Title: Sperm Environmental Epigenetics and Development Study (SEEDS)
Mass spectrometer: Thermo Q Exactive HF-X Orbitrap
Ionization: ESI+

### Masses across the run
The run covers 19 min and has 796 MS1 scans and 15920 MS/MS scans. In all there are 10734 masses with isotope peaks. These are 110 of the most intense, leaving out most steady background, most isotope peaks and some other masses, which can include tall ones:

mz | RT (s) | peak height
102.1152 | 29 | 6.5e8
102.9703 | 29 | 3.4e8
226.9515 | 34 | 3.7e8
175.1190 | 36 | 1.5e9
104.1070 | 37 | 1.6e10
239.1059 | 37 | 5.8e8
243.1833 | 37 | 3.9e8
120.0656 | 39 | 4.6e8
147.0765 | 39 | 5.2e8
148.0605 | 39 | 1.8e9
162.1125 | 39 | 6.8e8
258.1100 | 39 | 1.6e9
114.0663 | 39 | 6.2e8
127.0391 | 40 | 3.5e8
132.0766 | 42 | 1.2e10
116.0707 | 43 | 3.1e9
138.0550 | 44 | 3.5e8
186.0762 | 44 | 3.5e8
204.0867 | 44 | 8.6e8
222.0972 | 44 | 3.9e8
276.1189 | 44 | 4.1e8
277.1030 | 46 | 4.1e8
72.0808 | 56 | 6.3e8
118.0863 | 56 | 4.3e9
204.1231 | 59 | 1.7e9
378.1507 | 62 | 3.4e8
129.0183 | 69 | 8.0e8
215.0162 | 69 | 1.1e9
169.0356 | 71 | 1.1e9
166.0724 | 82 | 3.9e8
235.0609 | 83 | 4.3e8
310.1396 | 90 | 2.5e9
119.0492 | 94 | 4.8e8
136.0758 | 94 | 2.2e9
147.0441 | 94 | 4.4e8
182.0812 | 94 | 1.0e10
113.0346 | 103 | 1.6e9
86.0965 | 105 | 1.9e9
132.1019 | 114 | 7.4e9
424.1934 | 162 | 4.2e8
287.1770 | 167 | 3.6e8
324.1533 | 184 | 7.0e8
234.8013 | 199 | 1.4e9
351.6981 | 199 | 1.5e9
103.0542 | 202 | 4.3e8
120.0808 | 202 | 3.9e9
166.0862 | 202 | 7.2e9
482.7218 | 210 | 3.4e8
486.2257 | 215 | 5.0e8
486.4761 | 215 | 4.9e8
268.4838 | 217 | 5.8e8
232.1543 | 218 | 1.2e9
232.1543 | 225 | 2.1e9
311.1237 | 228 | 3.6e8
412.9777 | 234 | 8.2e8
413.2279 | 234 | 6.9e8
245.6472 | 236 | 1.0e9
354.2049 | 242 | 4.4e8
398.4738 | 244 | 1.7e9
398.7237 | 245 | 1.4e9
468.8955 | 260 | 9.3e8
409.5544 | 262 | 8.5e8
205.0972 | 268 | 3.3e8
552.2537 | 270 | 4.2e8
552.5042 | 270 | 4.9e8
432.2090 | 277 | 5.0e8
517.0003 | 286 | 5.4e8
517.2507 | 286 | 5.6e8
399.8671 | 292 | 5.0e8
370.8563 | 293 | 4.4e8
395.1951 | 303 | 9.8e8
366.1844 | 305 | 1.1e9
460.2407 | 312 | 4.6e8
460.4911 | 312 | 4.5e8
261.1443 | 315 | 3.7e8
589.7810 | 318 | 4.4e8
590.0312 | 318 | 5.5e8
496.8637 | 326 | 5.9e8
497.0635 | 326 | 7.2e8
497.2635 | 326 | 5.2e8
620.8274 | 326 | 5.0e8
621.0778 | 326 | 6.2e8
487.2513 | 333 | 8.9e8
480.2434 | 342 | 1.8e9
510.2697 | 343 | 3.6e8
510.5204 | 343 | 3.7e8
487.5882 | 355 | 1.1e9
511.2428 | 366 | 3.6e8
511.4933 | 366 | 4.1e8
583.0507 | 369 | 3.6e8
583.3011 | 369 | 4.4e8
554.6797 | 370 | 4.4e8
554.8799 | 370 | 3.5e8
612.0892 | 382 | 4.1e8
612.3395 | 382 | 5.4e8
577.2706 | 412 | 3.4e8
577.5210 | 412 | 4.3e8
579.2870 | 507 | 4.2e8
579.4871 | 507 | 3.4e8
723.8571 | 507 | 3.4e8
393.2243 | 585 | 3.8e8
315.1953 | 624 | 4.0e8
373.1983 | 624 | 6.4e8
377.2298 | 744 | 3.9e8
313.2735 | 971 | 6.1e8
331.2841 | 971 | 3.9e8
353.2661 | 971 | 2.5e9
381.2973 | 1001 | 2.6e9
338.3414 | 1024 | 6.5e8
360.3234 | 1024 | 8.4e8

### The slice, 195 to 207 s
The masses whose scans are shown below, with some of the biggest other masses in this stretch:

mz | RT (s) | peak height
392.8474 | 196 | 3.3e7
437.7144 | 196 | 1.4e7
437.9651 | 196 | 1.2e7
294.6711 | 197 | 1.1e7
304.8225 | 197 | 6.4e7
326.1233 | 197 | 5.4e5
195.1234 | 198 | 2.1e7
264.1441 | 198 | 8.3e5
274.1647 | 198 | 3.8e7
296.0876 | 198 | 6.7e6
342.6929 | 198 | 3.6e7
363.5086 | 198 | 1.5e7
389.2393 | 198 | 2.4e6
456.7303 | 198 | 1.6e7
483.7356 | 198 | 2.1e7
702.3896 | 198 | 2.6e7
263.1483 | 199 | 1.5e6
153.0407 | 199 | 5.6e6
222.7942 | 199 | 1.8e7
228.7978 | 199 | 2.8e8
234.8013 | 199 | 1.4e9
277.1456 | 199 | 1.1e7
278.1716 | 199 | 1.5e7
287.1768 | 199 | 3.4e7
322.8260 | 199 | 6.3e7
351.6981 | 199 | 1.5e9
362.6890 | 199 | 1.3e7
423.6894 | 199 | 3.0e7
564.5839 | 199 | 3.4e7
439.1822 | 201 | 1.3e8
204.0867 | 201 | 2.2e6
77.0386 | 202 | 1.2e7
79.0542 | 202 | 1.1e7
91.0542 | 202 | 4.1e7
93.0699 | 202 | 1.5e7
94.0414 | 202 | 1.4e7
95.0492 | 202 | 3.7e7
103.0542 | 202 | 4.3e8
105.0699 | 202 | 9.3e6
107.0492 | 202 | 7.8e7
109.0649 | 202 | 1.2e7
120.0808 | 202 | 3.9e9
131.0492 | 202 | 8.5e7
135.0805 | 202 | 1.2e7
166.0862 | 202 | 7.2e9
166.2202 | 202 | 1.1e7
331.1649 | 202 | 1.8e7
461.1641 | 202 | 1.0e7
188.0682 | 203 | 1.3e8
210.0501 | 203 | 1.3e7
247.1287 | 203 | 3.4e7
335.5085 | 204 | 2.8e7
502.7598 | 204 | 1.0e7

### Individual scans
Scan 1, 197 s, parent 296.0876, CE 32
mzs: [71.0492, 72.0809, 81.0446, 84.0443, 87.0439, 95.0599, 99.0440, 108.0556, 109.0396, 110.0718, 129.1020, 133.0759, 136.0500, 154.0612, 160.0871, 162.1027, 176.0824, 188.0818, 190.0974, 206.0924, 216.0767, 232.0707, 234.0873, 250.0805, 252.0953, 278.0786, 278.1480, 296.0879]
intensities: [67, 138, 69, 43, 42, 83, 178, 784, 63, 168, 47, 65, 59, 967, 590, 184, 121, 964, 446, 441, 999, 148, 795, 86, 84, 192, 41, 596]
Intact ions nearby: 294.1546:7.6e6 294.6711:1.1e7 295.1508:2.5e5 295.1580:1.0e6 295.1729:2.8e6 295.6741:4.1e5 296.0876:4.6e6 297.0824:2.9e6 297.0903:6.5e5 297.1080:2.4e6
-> Composition C12H14N3O6+; not identified further. Confidence 0.99.
Assigned peaks: 71.0492 C4H7O+; 72.0809 C4H10N+; 81.0446 C4H5N2+; 84.0443 C4H6NO+; 87.0439 C4H7O2+; 95.0599 C5H7N2+; 99.0440 C5H7O2+; 108.0556 C5H6N3+; 109.0396 C5H5N2O+; 110.0718 C5H8N3+; 133.0759 C8H9N2+; 136.0500 C6H6N3O+; 154.0612 C6H8N3O2+; 160.0871 C9H10N3+; 162.1027 C9H12N3+; 176.0824 C9H10N3O+; 188.0818 C10H10N3O+; 190.0974 C10H12N3O+; 206.0924 C10H12N3O2+; 216.0767 C11H10N3O2+; 234.0873 C11H12N3O3+; 296.0879 precursor

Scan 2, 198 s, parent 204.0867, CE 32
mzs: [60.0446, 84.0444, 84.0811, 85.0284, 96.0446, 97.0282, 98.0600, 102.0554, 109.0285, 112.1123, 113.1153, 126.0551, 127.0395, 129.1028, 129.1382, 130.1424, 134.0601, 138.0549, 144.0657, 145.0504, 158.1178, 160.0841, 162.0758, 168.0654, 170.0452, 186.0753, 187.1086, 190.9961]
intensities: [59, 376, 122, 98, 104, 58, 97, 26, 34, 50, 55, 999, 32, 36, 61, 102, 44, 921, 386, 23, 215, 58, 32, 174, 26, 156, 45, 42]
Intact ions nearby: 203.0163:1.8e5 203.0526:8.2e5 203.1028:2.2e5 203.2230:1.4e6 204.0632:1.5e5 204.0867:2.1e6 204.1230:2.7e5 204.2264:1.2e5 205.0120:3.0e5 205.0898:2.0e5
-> Composition C8H14NO5+; not identified further. Confidence 1.00.
Assigned peaks: 60.0446 C2H6NO+; 84.0444 C4H6NO+; 84.0811 C5H10N+; 85.0284 C4H5O2+; 96.0446 C5H6NO+; 97.0282 C5H5O2+; 98.0600 C5H8NO+; 126.0551 C6H8NO2+; 138.0549 C7H8NO2+; 144.0657 C6H10NO3+; 168.0654 C8H10NO3+; 186.0753 C8H12NO4+

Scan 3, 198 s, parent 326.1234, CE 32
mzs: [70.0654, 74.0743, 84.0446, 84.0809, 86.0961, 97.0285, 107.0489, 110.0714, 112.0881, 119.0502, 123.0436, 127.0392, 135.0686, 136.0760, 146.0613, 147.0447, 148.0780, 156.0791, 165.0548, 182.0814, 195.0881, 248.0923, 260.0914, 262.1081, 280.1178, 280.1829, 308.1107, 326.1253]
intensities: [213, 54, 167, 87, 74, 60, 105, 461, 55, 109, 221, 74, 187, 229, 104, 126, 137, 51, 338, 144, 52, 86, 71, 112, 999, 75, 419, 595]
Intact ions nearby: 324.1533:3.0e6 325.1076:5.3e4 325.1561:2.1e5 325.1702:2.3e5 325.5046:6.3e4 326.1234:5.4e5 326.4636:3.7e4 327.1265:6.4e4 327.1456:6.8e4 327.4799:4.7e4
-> [M+H-H2O]+ of C15H21NO8; a weak lead is N-Fructosyl tyrosine, O=C(O)C(Cc1ccc(O)cc1)NCC1(O)OC(CO)C(O)C1O or something close to it. Confidence 0.56.
Structure candidates for C15H21NO8 [M+H-H2O]+, most likely first: N-Fructosyl tyrosine, O=C(O)C(Cc1ccc(O)cc1)NCC1(O)OC(CO)C(O)C1O 0.23; O=C(O)C(Cc1ccc(O)cc1)NCC(=O)C(O)C(O)C(O)CO 0.11; O=C(O)C(Cc1ccc(O)cc1)NC1(CO)OC(CO)C(O)C1O 0.08; N-(1-deoxy-fructopyranos-1-yl)-tyrosine betaine, O=C(O)C(Cc1ccc(O)cc1)NCC1(O)OCC(O)C(O)C1O 0.06; none of these 0.52
Assigned peaks: 70.0654 C4H8N+; 84.0446 C4H6NO+; 84.0809 C5H10N+; 86.0961 C5H12N+; 97.0285 C5H5O2+; 107.0489 C7H7O+; 119.0502 C8H7O+; 123.0436 C7H7O2+; 127.0392 C6H7O3+; 135.0686 C8H9NO+•; 136.0760 C8H10NO+; 147.0447 C9H7O2+; 165.0548 C9H9O3+; 182.0814 C9H12NO3+; 248.0923 C13H14NO4+; 260.0914 C14H14NO4+; 262.1081 C14H16NO4+; 280.1178 C14H18NO5+; 326.1253 precursor

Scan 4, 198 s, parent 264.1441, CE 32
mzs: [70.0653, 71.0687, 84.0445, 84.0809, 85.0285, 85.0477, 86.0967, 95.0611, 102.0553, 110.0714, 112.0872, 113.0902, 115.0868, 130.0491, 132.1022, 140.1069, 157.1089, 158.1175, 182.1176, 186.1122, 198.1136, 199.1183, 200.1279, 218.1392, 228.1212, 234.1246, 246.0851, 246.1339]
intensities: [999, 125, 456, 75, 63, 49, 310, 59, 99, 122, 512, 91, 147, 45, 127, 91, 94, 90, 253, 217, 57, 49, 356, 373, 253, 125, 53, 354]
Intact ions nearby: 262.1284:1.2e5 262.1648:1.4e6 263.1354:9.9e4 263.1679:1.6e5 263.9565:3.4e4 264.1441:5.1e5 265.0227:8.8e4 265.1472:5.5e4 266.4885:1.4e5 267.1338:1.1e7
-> Composition C11H22NO6+; not identified further. Confidence 0.94. Class: Carboxylic acids and derivatives.
Assigned peaks: 70.0653 C4H8N+; 84.0445 C4H6NO+; 84.0809 C5H10N+; 85.0285 C4H5O2+; 86.0967 C5H12N+; 102.0553 C4H8NO2+; 130.0491 C5H8NO3+; 132.1022 C6H14NO2+; 140.1069 C8H14NO+; 158.1175 C8H16NO2+; 182.1176 C10H16NO2+; 186.1122 C9H16NO3+; 198.1136 C10H16NO3+; 200.1279 C10H18NO3+; 218.1392 C10H20NO4+; 246.1339 C11H20NO5+

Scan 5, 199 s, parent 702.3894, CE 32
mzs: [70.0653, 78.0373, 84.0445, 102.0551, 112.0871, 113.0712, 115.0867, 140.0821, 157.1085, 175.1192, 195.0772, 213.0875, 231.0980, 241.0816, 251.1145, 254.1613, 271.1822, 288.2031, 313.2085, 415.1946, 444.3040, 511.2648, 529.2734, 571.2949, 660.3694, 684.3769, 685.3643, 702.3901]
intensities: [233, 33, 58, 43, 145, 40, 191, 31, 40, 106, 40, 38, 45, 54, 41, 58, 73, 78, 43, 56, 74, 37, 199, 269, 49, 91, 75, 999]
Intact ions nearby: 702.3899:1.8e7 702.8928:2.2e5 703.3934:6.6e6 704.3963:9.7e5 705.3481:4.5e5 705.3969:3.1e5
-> Ion C28H52N11O10+, likely [M+H]+ of C28H51N11O10; structure open. Confidence 1.00. Class: Polypeptides.
Structure candidates for C28H51N11O10 [M+H]+, most likely first: CCC(C)C(NC(=O)C(CCCNC(=N)N)NC(=O)C(CCCNC(=N)N)NC(=O)C(CCC(=O)O)NC(=O)C(N)CCC(=O)O)C(=O)O (in silico) 0.07; CC(C)CC(NC(=O)C(CCCNC(=N)N)NC(=O)C(CCCNC(=N)N)NC(=O)C(CCC(=O)O)NC(=O)C(N)CCC(=O)O)C(=O)O (in silico) 0.05; none of these 0.88
Assigned peaks: 70.0653 C4H8N+; 84.0445 C4H6NO+; 102.0551 C4H8NO2+; 112.0871 C5H10N3+; 113.0712 C5H9N2O+; 115.0867 C5H11N2O+; 140.0821 C6H10N3O+; 157.1085 C6H13N4O+; 175.1192 C6H15N4O2+; 195.0772 C9H11N2O3+; 213.0875 C9H13N2O4+; 231.0980 C9H15N2O5+; 241.0816 C10H13N2O5+; 251.1145 C11H15N4O3+; 254.1613 C11H20N5O2+; 288.2031 C12H26N5O3+; 313.2085 C11H29N4O6+; 415.1946 C16H27N6O7+; 529.2734 C21H37N8O8+; 571.2949 C22H39N10O8+; 660.3694 C27H50N9O10+; 684.3769 C28H50N11O9+; 685.3643 C28H49N10O10+; 702.3901 precursor

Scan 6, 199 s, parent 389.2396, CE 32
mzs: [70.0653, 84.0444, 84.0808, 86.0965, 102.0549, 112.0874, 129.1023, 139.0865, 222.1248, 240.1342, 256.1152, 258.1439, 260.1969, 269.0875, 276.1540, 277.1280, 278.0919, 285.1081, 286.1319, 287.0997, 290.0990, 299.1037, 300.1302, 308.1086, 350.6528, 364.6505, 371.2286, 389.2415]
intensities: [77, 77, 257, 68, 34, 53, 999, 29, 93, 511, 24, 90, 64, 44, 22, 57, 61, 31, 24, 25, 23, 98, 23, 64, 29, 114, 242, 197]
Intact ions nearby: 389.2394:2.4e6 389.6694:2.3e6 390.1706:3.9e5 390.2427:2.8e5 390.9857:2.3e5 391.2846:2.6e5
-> Ion C17H33N4O6+, likely [M+H]+ of C17H32N4O6; structure open. Confidence 0.97. Class: Polypeptides.
Structure candidates for C17H32N4O6 [M+H]+, most likely first: Glu-Lys-Leu, CC(C)CC(NC(=O)C(CCCCN)NC(=O)C(N)CCC(=O)O)C(=O)O 0.08; Glu-Lys-Ile, CCC(C)C(NC(=O)C(CCCCN)NC(=O)C(N)CCC(=O)O)C(=O)O 0.05; none of these 0.87
Assigned peaks: 70.0653 C4H8N+; 84.0444 C4H6NO+; 84.0808 C5H10N+; 86.0965 C5H12N+; 112.0874 C5H10N3+; 129.1023 C6H13N2O+; 240.1342 C11H18N3O3+; 260.1969 C12H26N3O3+; 371.2286 C17H31N4O5+; 389.2415 precursor

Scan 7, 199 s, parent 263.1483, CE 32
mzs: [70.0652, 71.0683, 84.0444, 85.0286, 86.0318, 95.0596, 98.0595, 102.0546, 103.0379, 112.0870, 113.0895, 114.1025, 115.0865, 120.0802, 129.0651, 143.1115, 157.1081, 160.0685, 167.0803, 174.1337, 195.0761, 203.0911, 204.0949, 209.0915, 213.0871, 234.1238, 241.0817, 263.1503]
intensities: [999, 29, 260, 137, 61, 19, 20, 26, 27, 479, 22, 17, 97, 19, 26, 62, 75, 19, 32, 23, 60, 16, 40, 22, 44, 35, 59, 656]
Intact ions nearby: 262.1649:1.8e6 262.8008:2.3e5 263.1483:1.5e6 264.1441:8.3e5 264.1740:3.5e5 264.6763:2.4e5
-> By mass alone: 157.1081 C6H13N4O+, 115.0865 C5H11N2O+, 112.0870 C5H10N3+, 85.0286 C4H5O2+, 84.0444 C4H6NO+, 70.0652 C4H8N+. Possible markers: 84.0444 (glutamate or glutamine fragment), 70.0652 (proline immonium). No confident formula. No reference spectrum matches.

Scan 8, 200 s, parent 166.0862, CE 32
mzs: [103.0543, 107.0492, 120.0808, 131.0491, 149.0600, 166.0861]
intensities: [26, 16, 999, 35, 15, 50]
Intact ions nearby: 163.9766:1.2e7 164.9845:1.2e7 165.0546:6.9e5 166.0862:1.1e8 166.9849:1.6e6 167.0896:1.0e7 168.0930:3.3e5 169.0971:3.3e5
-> Level 2: Phenylalanine | C9H11NO2 | [M+H]+ | NC(Cc1ccccc1)C(=O)O.
Assigned peaks: 103.0543 C8H7+; 107.0492 C7H7O+; 120.0808 C8H10N+; 131.0491 C9H7O+; 149.0600 C9H9O2+; 166.0861 precursor

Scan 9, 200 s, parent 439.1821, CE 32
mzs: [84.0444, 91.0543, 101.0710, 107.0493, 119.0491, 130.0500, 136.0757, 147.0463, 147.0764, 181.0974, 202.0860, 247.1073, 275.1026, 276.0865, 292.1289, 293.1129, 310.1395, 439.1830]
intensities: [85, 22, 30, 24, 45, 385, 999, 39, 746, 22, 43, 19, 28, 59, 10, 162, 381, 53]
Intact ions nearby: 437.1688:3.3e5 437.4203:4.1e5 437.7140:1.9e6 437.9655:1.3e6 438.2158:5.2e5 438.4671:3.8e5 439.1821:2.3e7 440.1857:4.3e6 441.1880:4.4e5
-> Ion C19H27N4O8+, likely [M+H]+ of C19H26N4O8; structure open. Confidence 1.00. Class: Carboxylic acids and derivatives.
Structure candidates for C19H26N4O8 [M+H]+, most likely first: NC(=O)CCC(NC(=O)C(Cc1ccc(O)cc1)NC(=O)CCC(N)C(=O)O)C(=O)O (in silico) 0.22; none of these 0.78
Assigned peaks: 84.0444 C4H6NO+; 119.0491 C8H7O+; 130.0500 C5H8NO3+; 136.0757 C8H10NO+; 147.0764 C5H11N2O3+; 202.0860 C12H12NO2+; 276.0865 C14H14NO5+; 293.1129 C14H17N2O5+; 310.1395 C14H20N3O5+; 439.1830 precursor

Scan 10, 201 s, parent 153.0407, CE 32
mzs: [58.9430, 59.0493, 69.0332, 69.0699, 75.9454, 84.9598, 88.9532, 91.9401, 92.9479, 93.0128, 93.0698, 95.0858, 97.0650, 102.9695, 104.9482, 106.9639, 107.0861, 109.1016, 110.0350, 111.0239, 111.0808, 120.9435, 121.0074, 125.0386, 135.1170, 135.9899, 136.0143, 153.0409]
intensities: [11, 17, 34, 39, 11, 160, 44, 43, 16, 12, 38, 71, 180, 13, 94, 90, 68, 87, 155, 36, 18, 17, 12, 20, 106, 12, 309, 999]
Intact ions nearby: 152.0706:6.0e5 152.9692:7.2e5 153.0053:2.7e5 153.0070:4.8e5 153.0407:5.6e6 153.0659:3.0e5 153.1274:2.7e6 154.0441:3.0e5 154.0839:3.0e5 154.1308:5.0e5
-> Tentatively Oxypurinol, O=c1nc2[nH][nH]cc-2c(=O)[nH]1 (C5H4N4O2, [M+H]+).

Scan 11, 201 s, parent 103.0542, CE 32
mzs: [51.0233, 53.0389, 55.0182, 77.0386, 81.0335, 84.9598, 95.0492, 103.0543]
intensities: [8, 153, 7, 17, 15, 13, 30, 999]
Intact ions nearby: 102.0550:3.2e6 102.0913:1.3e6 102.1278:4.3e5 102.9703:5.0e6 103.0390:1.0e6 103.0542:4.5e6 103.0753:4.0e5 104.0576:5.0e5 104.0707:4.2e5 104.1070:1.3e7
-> Composition C8H7+; not identified further. Confidence 1.00.
Assigned peaks: 51.0233 C4H3+; 53.0389 C4H5+; 77.0386 C6H5+; 103.0543 precursor

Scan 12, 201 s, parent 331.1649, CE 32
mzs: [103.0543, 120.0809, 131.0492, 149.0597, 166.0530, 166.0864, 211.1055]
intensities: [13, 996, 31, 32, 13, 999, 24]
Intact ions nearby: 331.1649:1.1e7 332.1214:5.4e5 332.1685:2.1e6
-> Elutes with scan 8, and the two masses fit one molecule, C9H11NO2, as [M+H]+ there and [2M+H]+ here. That would make the ion C18H23N2O4+.
Assigned peaks: 120.0809 C8H10N+; 166.0864 C9H12NO2+

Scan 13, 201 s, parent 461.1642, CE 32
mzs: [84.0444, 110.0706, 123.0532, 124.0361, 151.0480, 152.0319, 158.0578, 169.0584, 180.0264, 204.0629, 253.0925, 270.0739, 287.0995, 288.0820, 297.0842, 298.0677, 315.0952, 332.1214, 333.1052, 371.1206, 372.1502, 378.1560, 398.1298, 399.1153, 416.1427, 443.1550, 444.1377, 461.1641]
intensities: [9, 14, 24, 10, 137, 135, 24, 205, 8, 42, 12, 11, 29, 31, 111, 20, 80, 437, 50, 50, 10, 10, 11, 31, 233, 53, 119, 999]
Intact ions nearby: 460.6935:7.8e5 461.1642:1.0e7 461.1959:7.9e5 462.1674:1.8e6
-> Appears at about the same time as scan 9, and the two masses fit one molecule, C19H26N4O8, as [M+H]+ there and [M+Na]+ here. That would make the ion C19H26N4NaO8+.
Structure candidates for C19H26N4O8 [M+Na]+, most likely first: NC(=O)CCC(NC(=O)C(Cc1ccc(O)cc1)NC(=O)CCC(N)C(=O)O)C(=O)O (in silico) 0.11; Glu-Tyr-Gln, NC(=O)CCC(NC(=O)C(Cc1ccc(O)cc1)NC(=O)C(N)CCC(=O)O)C(=O)O 0.05; none of these 0.84
Assigned peaks: 123.0532 C4H8N2NaO+; 151.0480 C5H8N2NaO2+; 152.0319 C5H7NNaO3+; 158.0578 C8H9NNaO+; 169.0584 C5H10N2NaO3+; 204.0629 C9H11NNaO3+; 298.0677 C11H12N3O7+; 315.0952 C14H16N2NaO5+; 332.1214 C14H19N3NaO5+; 399.1153 C18H20N2NaO7+; 416.1427 C18H23N3NaO7+; 443.1550 C19H24N4NaO7+; 444.1377 C19H23N3NaO8+; 461.1641 precursor

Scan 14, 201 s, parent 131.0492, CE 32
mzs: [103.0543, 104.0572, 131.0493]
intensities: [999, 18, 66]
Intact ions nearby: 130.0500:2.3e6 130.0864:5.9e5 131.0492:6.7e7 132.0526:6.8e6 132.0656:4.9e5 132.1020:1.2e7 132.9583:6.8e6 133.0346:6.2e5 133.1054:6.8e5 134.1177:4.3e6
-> Composition C9H7O+; not identified further. Confidence 0.99.
Assigned peaks: 103.0543 C8H7+; 131.0493 precursor

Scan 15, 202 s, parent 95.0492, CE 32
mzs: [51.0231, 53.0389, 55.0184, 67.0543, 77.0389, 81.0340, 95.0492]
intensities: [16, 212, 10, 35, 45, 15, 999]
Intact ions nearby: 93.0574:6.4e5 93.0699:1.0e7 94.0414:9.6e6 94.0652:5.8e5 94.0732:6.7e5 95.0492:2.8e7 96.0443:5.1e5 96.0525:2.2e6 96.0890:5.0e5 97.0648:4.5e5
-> Composition C6H7O+; not identified further. Confidence 1.00.
Assigned peaks: 51.0231 C4H3+; 53.0389 C4H5+; 55.0184 C3H3O+; 67.0543 C5H7+; 77.0389 C6H5+; 81.0340 C5H5O+; 95.0492 precursor

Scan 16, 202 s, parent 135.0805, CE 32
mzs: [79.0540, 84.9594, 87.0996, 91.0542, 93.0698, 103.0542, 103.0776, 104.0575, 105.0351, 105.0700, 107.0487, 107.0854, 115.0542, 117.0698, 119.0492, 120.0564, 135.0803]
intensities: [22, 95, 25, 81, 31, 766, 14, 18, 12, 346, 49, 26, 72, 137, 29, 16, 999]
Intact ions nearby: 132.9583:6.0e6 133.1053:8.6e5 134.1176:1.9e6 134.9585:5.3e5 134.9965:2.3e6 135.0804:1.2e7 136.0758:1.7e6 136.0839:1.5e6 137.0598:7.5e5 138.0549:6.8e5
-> Composition C9H11O+; not identified further. Confidence 1.00.
Assigned peaks: 91.0542 C7H7+; 93.0698 C7H9+; 103.0542 C8H7+; 105.0700 C8H9+; 107.0487 C7H7O+; 117.0698 C9H9+; 135.0803 precursor

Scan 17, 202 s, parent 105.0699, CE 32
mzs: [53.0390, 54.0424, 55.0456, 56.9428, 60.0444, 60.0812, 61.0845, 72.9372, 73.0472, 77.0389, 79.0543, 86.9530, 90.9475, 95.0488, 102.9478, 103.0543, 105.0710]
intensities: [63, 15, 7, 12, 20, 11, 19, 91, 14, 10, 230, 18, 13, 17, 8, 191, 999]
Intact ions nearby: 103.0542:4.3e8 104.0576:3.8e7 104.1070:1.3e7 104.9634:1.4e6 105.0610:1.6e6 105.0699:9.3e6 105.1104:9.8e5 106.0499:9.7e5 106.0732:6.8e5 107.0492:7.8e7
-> Appears at about the same time as scan 16, whose fragments include this mass, so it may be a piece formed before the scan. From this scan alone: Composition C8H9+; not identified further. Confidence 0.97.
Assigned peaks: 53.0390 C4H5+; 77.0389 C6H5+; 79.0543 C6H7+; 105.0710 precursor

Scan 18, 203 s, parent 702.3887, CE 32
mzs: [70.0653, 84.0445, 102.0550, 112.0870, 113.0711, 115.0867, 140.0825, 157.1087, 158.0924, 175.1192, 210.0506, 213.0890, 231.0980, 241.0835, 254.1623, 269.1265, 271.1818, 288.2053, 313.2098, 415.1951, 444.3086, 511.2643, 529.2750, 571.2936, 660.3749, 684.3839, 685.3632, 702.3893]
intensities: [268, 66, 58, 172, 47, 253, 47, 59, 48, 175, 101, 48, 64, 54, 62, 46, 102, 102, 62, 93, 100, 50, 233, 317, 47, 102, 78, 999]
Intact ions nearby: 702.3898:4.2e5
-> Ion C28H52N11O10+, likely [M+H]+ of C28H51N11O10; structure open. Confidence 1.00. Class: Polypeptides.
Structure candidates for C28H51N11O10 [M+H]+, most likely first: CCC(C)C(NC(=O)C(CCCNC(=N)N)NC(=O)C(CCCNC(=N)N)NC(=O)C(CCC(=O)O)NC(=O)C(N)CCC(=O)O)C(=O)O (in silico) 0.07; CC(C)CC(NC(=O)C(CCCNC(=N)N)NC(=O)C(CCCNC(=N)N)NC(=O)C(CCC(=O)O)NC(=O)C(N)CCC(=O)O)C(=O)O (in silico) 0.05; none of these 0.88
Assigned peaks: 70.0653 C4H8N+; 84.0445 C4H6NO+; 102.0550 C4H8NO2+; 112.0870 C5H10N3+; 113.0711 C5H9N2O+; 115.0867 C5H11N2O+; 140.0825 C6H10N3O+; 157.1087 C6H13N4O+; 158.0924 C6H12N3O2+; 175.1192 C6H15N4O2+; 210.0506 C8H8N3O4+; 213.0890 C10H9N6+; 231.0980 C9H15N2O5+; 241.0835 C11H9N6O+; 254.1623 C11H20N5O2+; 269.1265 C12H13N8+; 271.1818 C17H23N2O+; 313.2098 C12H25N8O2+; 571.2936 C22H39N10O8+; 685.3632 C28H49N10O10+; 702.3893 precursor

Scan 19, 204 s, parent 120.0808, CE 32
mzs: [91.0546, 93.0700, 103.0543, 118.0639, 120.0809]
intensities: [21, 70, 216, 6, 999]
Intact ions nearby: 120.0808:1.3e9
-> Elutes with scan 8, whose fragments include this mass, so it may be a piece formed before the scan. Going by this scan only: Composition C8H10N+; not identified further. Possibly formed in the source. Confidence 1.00.
Assigned peaks: 91.0546 C7H7+; 93.0700 C7H9+; 103.0543 C8H7+; 120.0809 precursor

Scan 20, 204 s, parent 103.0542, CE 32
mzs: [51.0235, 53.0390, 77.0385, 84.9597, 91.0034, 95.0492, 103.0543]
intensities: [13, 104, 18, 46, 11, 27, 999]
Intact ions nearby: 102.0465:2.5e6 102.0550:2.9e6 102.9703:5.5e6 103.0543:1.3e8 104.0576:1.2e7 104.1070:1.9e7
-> Composition C8H7+; not identified further. Possibly formed in the source. Confidence 0.90.
Assigned peaks: 51.0235 C4H3+; 53.0390 C4H5+; 77.0385 C6H5+; 103.0543 precursor

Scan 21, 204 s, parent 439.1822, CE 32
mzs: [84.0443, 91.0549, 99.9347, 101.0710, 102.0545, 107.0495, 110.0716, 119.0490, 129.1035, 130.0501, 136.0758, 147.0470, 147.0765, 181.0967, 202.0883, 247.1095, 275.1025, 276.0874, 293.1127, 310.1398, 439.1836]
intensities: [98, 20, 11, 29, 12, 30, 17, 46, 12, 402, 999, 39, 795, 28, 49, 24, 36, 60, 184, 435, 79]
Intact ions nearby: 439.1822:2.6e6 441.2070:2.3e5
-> Ion C19H27N4O8+, likely [M+H]+ of C19H26N4O8; structure open. Confidence 1.00. Class: Carboxylic acids and derivatives.
Structure candidates for C19H26N4O8 [M+H]+, most likely first: NC(=O)CCC(NC(=O)C(Cc1ccc(O)cc1)NC(=O)CCC(N)C(=O)O)C(=O)O (in silico) 0.22; none of these 0.78
Assigned peaks: 84.0443 C4H6NO+; 119.0490 C8H7O+; 130.0501 C5H8NO3+; 136.0758 C8H10NO+; 147.0765 C5H11N2O3+; 276.0874 C14H14NO5+; 293.1127 C14H17N2O5+; 310.1398 C14H20N3O5+; 439.1836 precursor

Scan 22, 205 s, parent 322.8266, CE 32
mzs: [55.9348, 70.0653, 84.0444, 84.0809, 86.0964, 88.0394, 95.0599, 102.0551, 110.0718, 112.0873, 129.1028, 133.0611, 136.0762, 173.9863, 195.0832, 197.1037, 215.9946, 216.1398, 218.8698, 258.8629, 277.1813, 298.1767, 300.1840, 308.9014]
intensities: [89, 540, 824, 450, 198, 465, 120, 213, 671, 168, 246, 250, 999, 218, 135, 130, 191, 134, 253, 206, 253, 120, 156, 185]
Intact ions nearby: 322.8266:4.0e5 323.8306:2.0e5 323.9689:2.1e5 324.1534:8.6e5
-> By mass alone: 112.0873 C5H10N3+, 110.0718 C5H8N3+, 102.0551 C4H8NO2+, 95.0599 C5H7N2+, 88.0394 C3H6NO2+, 86.0964 C5H12N+, 84.0809 C5H10N+, 84.0444 C4H6NO+, 70.0653 C4H8N+. Possible markers: 110.0718 (histidine immonium), 86.0964 (leucine or isoleucine immonium), 84.0809 (lysine or pipecolate immonium). No confident formula. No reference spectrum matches.

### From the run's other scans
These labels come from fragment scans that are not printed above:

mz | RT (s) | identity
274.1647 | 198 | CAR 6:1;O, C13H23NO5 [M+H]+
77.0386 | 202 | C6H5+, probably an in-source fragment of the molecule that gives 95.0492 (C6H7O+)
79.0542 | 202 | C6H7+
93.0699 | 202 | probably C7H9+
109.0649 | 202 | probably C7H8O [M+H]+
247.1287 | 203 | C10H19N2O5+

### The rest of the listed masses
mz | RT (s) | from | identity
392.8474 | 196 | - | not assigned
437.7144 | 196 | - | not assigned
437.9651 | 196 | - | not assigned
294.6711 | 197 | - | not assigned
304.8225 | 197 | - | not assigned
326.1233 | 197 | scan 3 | tentatively N-Fructosyl tyrosine or an isomer, C15H21NO8 [M+H-H2O]+
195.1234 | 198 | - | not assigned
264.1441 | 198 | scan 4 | C11H22NO6+
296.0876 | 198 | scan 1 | C12H14N3O6+
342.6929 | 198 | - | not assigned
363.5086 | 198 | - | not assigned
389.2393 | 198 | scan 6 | probably C17H32N4O6 [M+H]+
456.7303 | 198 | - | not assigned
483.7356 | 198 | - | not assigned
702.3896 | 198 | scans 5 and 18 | probably C28H51N11O10 [M+H]+
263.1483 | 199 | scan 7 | not assigned
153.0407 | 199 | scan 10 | tentatively Oxypurinol, C5H4N4O2 [M+H]+
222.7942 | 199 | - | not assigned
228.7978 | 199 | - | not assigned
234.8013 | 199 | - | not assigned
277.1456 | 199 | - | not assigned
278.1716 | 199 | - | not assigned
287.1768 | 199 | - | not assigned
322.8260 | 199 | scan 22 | not assigned
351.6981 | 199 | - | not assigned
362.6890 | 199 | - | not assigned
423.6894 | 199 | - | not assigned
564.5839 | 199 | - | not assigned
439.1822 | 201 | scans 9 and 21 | probably C19H26N4O8 [M+H]+
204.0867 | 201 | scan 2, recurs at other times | C8H14NO5+ (perhaps background, or a peak's tail)
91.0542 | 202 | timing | probably [M+H-H2O]+ of the molecule that gives 109.0649 (C7H8O)
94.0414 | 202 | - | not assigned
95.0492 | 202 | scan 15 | C6H7O+
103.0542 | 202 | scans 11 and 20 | C8H7+
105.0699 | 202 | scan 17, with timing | C8H9+, probably an in-source fragment of the molecule that gives 135.0805 (C9H11O+)
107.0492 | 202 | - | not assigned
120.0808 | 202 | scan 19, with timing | C8H10N+, probably an in-source fragment of the molecule that gives 166.0862 (putatively Phenylalanine)
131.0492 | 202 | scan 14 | C9H7O+
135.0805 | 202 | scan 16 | C9H11O+
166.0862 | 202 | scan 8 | putatively Phenylalanine, C9H11NO2 [M+H]+
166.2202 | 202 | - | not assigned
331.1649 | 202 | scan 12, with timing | probably [2M+H]+ of the molecule that gives 166.0862 (putatively Phenylalanine)
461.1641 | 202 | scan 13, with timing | probably [M+Na]+ of the molecule that gives 439.1822 (C19H26N4O8)
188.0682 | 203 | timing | probably [M+Na]+ of the molecule that gives 166.0862 (putatively Phenylalanine)
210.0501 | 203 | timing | probably [M+2Na-H]+ of the molecule that gives 166.0862 (putatively Phenylalanine)
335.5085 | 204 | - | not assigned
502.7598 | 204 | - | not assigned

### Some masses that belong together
- At 201 s, 2 masses probably come from one molecule, C19H26N4O8: 439.1822 [M+H]+ and 461.1641 [M+Na]+.
- At 202 s, 5 masses probably come from one molecule, putatively Phenylalanine (C9H11NO2): 166.0862 [M+H]+, 188.0682 [M+Na]+, 210.0501 [M+2Na-H]+, 331.1649 [2M+H]+ and 120.0808 fragment.
- At 202 s, 2 masses probably come from one molecule, C7H8O: 109.0649 [M+H]+ and 91.0542 [M+H-H2O]+.